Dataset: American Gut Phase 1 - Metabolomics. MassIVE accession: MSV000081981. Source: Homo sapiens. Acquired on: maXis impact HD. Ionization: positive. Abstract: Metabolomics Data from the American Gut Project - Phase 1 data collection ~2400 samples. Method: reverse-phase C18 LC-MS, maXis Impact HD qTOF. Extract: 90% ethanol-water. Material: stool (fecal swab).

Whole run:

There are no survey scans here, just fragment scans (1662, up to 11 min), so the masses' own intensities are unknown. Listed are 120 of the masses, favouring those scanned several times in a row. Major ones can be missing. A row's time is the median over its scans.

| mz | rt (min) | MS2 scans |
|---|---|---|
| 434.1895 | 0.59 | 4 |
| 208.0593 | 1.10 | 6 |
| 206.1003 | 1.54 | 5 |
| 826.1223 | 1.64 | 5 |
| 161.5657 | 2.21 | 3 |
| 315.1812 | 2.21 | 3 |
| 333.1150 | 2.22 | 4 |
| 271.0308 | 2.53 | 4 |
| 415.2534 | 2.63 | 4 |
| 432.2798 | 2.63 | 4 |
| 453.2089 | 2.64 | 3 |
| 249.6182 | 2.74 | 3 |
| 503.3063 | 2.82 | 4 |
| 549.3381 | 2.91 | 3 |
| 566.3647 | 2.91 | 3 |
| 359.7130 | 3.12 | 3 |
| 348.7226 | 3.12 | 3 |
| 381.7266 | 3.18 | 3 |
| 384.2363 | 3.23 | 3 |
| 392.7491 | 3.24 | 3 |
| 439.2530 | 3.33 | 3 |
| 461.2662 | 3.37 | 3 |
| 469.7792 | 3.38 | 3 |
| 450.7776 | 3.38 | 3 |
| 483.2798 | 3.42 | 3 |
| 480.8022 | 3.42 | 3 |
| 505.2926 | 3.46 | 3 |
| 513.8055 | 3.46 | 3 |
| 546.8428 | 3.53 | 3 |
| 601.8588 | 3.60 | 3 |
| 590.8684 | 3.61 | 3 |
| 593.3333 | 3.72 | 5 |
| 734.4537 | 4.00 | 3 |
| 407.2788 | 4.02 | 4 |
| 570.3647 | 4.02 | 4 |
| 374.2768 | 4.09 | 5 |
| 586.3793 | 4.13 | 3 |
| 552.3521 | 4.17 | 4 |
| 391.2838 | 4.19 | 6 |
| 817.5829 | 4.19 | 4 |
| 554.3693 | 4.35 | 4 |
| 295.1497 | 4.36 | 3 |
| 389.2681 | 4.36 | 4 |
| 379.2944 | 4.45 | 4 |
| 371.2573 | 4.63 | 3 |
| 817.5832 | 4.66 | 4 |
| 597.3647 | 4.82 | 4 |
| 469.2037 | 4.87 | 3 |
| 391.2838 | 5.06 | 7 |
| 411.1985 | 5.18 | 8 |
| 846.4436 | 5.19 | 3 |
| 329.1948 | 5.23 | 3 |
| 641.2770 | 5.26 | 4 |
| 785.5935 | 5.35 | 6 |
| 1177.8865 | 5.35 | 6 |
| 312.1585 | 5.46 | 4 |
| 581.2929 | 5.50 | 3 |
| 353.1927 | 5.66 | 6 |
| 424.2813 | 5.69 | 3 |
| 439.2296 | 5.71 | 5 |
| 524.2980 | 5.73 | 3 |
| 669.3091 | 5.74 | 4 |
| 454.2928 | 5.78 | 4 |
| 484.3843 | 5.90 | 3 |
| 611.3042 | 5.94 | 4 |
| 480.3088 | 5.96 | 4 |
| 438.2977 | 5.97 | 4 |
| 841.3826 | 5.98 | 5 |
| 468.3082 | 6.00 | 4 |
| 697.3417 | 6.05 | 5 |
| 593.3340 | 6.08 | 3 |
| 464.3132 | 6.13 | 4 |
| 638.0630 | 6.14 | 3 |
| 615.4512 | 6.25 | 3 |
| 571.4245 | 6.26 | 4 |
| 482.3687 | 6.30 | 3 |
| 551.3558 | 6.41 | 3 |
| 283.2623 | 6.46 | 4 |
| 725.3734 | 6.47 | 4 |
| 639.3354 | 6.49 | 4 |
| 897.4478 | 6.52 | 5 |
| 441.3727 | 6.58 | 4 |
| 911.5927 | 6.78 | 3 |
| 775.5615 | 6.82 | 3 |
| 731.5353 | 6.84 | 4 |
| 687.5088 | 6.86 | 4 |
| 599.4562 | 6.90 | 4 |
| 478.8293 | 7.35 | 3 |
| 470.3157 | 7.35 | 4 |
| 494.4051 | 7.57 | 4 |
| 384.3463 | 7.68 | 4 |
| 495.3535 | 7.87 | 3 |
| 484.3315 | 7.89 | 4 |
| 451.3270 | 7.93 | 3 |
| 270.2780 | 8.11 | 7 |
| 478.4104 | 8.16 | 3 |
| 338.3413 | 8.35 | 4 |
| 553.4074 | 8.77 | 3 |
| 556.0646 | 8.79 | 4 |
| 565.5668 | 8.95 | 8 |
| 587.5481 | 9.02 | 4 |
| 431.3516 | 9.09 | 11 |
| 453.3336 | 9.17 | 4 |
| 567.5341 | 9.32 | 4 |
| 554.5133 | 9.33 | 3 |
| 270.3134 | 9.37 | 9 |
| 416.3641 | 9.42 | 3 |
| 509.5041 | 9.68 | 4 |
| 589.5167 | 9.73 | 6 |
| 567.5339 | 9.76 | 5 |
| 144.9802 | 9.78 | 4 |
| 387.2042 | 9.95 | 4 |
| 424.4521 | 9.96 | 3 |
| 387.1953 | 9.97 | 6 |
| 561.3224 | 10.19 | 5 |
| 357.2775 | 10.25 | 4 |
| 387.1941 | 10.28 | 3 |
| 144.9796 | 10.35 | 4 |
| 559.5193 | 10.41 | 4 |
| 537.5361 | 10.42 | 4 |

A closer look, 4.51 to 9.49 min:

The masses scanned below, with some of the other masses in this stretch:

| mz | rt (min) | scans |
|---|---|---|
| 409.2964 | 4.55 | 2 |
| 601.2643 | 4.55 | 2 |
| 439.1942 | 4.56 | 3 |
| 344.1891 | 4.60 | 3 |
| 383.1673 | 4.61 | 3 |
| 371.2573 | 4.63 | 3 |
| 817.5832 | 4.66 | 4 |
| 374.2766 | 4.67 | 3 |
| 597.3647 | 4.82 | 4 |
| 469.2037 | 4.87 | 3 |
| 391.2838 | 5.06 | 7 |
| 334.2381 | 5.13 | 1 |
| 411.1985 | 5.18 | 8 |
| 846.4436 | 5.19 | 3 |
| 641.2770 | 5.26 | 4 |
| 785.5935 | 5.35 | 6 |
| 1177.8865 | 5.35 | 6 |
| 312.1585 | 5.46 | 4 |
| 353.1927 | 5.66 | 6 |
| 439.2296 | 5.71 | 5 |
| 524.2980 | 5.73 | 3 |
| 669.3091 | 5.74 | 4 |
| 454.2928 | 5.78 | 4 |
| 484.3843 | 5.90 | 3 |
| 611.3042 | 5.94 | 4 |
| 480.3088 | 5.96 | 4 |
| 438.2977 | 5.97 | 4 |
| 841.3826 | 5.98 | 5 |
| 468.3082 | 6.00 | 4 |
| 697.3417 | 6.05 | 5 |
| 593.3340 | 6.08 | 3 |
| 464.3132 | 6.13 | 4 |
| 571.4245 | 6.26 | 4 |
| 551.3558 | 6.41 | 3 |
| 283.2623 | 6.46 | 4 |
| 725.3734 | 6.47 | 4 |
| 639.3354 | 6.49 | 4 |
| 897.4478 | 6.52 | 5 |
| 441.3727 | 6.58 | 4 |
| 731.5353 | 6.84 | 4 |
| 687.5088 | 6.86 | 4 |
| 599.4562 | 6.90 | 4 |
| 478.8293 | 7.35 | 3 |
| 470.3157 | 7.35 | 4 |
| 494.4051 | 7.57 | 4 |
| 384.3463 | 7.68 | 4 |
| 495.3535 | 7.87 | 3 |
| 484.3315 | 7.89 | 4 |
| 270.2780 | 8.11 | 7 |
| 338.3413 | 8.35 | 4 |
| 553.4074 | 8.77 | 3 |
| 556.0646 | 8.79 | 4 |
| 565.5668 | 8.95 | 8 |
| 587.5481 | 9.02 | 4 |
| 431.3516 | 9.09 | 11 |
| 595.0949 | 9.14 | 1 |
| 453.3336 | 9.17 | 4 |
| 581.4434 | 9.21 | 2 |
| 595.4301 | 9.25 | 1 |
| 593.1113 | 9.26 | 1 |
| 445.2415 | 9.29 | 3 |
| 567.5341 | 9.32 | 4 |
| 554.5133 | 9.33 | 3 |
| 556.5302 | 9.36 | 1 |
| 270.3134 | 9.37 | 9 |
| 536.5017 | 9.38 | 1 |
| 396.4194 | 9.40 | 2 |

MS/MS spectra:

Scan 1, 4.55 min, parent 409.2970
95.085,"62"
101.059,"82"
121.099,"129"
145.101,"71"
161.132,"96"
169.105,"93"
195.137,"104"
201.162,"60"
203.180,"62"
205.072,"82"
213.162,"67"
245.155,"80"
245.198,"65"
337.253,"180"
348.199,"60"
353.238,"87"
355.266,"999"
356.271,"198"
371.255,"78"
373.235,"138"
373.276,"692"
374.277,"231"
Composition C24H41O5+; not identified further. This scan alone may not settle the call.

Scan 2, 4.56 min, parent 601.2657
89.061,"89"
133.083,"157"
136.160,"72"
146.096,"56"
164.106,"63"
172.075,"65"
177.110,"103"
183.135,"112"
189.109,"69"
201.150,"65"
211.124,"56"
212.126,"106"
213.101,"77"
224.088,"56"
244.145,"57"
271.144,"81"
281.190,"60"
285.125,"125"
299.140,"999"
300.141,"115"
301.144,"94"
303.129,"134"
Ion formula probably C33H37N4O7+. Class: Tetrapyrroles and derivatives.
Peaks: 146.096 = C10H12N+; 164.106 = C10H14NO+; 172.075 = C11H10NO+; 211.124 = C14H15N2+; 213.101 = C13H13N2O+; 224.088 = C6H14N3O6+; 244.145 = C14H18N3O+; 271.144 = C16H19N2O2+; 281.190 = C20H25O+; 299.140 = C17H19N2O3+; 303.129 = C11H19N4O6+

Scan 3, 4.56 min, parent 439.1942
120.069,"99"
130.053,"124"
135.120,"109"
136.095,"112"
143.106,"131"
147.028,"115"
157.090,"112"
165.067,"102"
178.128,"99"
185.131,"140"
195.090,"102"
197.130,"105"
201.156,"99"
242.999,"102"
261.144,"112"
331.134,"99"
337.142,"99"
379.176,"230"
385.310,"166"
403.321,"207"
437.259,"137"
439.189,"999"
Ion formula probably C20H32NaO9+. This scan alone may not settle the call.

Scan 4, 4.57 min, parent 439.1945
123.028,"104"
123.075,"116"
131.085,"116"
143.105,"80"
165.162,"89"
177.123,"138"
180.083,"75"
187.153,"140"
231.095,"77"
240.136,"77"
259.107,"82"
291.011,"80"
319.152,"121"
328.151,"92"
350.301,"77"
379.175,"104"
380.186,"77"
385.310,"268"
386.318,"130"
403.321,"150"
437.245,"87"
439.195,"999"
Ion formula probably C20H32NaO9+. This scan alone may not settle the call.

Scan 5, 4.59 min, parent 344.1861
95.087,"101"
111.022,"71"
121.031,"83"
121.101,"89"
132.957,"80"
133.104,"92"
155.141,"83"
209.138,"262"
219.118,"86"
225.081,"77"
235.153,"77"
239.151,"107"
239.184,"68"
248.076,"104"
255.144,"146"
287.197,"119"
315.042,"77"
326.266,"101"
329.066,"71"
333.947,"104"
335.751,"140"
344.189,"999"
Small ions: 121.101 C9H13+, 95.087 C7H11+.

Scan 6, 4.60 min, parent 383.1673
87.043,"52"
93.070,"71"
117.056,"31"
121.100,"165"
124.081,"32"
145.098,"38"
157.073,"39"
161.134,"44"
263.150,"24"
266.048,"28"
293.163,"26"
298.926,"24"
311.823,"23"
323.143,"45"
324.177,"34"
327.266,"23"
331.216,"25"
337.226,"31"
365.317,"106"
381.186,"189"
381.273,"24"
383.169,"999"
Ion formula probably C17H28NaO8+. This scan alone may not settle the call.

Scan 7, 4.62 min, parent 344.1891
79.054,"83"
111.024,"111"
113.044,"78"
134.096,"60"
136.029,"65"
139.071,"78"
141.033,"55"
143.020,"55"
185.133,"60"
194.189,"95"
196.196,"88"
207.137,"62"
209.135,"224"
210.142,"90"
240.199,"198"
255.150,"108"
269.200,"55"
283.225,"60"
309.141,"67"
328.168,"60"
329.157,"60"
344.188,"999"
Small ions: 134.096 C9H12N+, 79.054 C6H7+.

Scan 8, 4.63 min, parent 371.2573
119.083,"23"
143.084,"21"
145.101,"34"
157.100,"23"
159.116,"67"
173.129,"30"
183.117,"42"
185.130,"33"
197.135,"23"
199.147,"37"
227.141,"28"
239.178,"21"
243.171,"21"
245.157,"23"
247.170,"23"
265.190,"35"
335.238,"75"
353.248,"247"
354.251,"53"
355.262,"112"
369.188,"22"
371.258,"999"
Likely formula C24H38O5 ([M+H-2H2O]+, ion C24H35O3+). Class: Steroids and steroid derivatives.
Peaks: 143.084 = C11H11+; 145.101 = C11H13+; 157.100 = C12H13+; 159.116 = C12H15+; 183.117 = C14H15+; 199.147 = C15H19+; 239.178 = C18H23+; 247.170 = C16H23O2+; 335.238 = C24H31O+ (2 H2O lost); 353.248 = C24H33O2+ (H2O lost); 371.258 = C24H35O3+ (precursor)

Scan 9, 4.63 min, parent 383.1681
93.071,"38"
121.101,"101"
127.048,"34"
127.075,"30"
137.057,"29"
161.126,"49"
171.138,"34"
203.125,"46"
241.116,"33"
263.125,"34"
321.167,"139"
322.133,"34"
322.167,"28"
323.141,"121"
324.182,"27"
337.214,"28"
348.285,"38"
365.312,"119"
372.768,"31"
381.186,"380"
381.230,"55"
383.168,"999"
Ion formula probably C17H28NaO8+. This scan alone may not settle the call.

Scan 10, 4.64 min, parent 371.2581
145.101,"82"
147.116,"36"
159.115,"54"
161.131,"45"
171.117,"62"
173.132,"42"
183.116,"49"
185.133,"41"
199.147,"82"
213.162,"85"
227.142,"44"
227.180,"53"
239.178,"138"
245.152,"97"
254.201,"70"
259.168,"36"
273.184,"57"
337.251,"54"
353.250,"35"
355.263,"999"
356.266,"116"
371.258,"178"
Composition C24H35O3+; not identified further.

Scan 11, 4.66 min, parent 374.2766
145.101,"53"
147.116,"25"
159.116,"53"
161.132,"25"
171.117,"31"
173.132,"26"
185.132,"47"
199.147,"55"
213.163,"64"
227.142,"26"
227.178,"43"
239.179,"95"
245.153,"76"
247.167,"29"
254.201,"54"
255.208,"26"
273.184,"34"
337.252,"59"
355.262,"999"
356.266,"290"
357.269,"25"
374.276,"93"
Composition C24H37O3+; not identified further. What was isolated is the M+1 isotope of that ion.

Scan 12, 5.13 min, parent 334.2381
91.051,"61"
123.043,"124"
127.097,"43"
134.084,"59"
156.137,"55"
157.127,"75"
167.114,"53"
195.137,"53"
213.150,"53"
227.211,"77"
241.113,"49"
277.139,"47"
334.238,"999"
Likely formula C20H31NO3 ([M+H]+, ion C20H32NO3+).

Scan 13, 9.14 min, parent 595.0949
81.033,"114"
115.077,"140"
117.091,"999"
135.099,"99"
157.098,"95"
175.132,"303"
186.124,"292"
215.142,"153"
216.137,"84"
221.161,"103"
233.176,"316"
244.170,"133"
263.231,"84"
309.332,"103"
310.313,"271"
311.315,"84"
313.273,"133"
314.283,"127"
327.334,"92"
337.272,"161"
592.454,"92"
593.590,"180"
No confident match or formula.

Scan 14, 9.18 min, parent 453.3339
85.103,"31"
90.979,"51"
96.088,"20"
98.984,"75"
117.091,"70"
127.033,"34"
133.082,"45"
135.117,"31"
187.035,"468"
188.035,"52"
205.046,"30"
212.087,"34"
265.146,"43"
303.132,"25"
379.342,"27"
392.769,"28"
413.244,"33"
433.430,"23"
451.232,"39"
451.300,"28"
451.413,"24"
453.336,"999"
Ion formula probably C30H45O3+. This scan alone may not settle the call.

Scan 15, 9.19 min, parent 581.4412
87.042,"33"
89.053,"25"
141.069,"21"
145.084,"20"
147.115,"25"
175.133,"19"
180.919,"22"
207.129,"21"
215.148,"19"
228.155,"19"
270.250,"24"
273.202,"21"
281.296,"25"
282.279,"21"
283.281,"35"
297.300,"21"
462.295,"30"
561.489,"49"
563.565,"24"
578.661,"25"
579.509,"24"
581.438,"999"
Ion formula probably C32H62NaO7+. This ion alone may not settle the call.

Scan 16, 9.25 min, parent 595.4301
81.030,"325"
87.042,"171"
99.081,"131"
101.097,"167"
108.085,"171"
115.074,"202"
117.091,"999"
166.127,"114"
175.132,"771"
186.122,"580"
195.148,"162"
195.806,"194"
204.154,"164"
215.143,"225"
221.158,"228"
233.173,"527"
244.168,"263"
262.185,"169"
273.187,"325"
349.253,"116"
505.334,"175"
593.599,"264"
Small ions: 101.097 C6H13O+, 99.081 C6H11O+.

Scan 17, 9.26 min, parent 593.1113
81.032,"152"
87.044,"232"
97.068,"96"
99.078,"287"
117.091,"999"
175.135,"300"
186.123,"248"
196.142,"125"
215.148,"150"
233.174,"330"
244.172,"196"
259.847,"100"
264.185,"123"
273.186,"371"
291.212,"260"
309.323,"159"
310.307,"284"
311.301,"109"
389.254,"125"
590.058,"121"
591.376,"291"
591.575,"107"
Small ions: 87.044 C4H7O2+.

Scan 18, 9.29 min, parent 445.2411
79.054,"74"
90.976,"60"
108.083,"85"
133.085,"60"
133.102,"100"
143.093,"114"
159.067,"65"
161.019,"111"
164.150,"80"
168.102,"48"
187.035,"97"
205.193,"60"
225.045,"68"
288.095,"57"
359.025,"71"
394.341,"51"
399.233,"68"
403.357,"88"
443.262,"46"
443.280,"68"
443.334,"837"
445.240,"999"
Small ions: 133.102 C10H13+, 79.054 C6H7+.

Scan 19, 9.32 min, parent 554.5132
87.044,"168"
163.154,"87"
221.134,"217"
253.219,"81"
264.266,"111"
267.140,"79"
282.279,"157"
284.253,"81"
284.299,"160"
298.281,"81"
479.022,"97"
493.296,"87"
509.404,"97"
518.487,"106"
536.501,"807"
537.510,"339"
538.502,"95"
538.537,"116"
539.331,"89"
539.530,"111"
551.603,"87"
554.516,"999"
Likely formula C34H67NO4 ([M+H]+, ion C34H68NO4+).

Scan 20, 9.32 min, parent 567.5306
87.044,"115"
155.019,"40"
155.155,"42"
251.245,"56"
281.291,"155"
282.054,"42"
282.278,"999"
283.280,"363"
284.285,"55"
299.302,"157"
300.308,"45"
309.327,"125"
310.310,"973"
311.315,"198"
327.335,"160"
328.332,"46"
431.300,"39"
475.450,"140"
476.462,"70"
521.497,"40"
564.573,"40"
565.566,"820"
Ion formula probably C36H71O4+. The call may need more than this one scan. Much of the strong signal is not assigned to this ion.

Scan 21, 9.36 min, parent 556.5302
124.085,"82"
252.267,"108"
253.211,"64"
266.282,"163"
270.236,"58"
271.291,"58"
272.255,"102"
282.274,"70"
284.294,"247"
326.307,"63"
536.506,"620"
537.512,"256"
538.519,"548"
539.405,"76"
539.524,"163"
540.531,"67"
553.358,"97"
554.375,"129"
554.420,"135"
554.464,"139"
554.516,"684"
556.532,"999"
Composition C34H70NO4+; not identified further.

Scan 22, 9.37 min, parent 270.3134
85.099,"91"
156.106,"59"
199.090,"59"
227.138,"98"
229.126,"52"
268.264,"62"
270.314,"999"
Ion formula probably C18H40N+. This scan alone may not settle the call.

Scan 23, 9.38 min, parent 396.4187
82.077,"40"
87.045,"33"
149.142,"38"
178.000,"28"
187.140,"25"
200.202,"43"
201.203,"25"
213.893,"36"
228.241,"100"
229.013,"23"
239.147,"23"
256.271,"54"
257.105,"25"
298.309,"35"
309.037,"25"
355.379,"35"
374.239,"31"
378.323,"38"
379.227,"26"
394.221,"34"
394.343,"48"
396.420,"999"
Ion formula probably C26H54NO+. This scan alone may not settle the call.

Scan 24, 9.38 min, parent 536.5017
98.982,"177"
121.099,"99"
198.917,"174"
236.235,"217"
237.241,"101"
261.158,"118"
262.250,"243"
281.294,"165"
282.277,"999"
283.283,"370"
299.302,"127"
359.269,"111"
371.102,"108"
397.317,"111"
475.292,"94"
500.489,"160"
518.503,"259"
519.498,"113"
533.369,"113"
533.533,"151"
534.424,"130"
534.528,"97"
Ion formula probably C34H66NO3+. Much of the strong signal is not assigned to this ion.

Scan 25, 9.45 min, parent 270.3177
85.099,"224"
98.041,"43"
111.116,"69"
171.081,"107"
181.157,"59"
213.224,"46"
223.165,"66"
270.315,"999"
Composition C18H40N+; not identified further. This scan alone may not settle the call.

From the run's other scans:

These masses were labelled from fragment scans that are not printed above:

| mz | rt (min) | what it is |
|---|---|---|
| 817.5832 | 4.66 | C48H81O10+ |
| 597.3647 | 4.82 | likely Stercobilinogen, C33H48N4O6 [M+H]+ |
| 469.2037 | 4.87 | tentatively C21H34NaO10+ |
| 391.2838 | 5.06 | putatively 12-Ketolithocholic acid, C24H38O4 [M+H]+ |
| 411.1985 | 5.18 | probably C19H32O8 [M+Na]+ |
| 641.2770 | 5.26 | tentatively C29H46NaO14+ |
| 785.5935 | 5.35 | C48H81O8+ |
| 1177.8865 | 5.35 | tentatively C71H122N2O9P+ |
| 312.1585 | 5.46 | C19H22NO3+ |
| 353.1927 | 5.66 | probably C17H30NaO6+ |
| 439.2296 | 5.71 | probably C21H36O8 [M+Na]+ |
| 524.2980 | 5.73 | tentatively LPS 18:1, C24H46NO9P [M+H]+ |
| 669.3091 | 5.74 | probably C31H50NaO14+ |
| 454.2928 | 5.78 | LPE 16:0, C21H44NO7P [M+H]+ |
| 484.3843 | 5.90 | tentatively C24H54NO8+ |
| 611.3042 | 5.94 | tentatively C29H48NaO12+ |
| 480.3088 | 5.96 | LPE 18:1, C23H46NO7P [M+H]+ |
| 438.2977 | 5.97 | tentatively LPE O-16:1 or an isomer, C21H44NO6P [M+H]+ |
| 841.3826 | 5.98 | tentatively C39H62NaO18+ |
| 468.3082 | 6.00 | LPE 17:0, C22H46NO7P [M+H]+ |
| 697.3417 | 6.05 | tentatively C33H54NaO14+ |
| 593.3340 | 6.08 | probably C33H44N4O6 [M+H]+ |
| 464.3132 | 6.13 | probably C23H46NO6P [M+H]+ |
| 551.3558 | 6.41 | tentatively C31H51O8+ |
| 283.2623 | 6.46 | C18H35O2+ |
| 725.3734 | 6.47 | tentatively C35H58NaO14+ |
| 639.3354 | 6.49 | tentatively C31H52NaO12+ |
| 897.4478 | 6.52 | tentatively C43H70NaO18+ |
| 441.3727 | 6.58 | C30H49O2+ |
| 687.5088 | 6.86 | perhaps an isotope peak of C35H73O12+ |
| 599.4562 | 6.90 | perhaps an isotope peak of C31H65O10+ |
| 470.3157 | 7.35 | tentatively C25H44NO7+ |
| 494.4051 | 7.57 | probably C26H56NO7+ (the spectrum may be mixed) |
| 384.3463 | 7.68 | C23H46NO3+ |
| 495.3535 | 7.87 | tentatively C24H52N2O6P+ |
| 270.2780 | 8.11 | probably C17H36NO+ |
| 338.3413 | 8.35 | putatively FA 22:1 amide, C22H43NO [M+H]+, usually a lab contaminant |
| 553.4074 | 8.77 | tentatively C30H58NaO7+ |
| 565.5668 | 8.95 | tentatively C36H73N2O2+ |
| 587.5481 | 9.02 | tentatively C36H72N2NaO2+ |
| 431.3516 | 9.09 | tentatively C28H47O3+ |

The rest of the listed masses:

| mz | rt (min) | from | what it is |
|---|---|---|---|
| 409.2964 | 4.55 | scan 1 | probably C24H41O5+ |
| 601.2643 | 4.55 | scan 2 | tentatively C33H37N4O7+ |
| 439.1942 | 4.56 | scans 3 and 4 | tentatively C20H32NaO9+ |
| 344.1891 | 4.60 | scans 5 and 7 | unassigned |
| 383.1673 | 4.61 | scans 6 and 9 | tentatively C17H28NaO8+ |
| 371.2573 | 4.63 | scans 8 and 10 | probably C24H38O5 [M+H-2H2O]+ |
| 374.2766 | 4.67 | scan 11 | perhaps an isotope peak of C24H37O3+ |
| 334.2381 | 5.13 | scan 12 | probably C20H31NO3 [M+H]+ |
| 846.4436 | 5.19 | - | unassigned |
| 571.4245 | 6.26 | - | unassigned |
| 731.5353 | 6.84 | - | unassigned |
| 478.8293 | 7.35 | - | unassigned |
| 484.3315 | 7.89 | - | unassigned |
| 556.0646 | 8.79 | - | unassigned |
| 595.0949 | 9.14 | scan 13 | unassigned |
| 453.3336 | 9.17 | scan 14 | tentatively C30H45O3+ |
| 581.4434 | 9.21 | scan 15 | tentatively C32H62NaO7+ |
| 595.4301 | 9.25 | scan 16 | unassigned |
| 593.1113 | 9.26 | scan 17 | unassigned |
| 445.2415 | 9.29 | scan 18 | unassigned |
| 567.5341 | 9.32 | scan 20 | tentatively C36H71O4+ (the spectrum may be mixed) |
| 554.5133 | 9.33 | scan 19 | probably C34H67NO4 [M+H]+ |
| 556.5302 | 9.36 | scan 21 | probably C34H70NO4+ |
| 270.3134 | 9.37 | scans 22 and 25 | tentatively C18H40N+ |
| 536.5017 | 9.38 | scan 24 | tentatively C34H66NO3+ (the spectrum may be mixed) |
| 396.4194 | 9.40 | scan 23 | tentatively C26H54NO+ |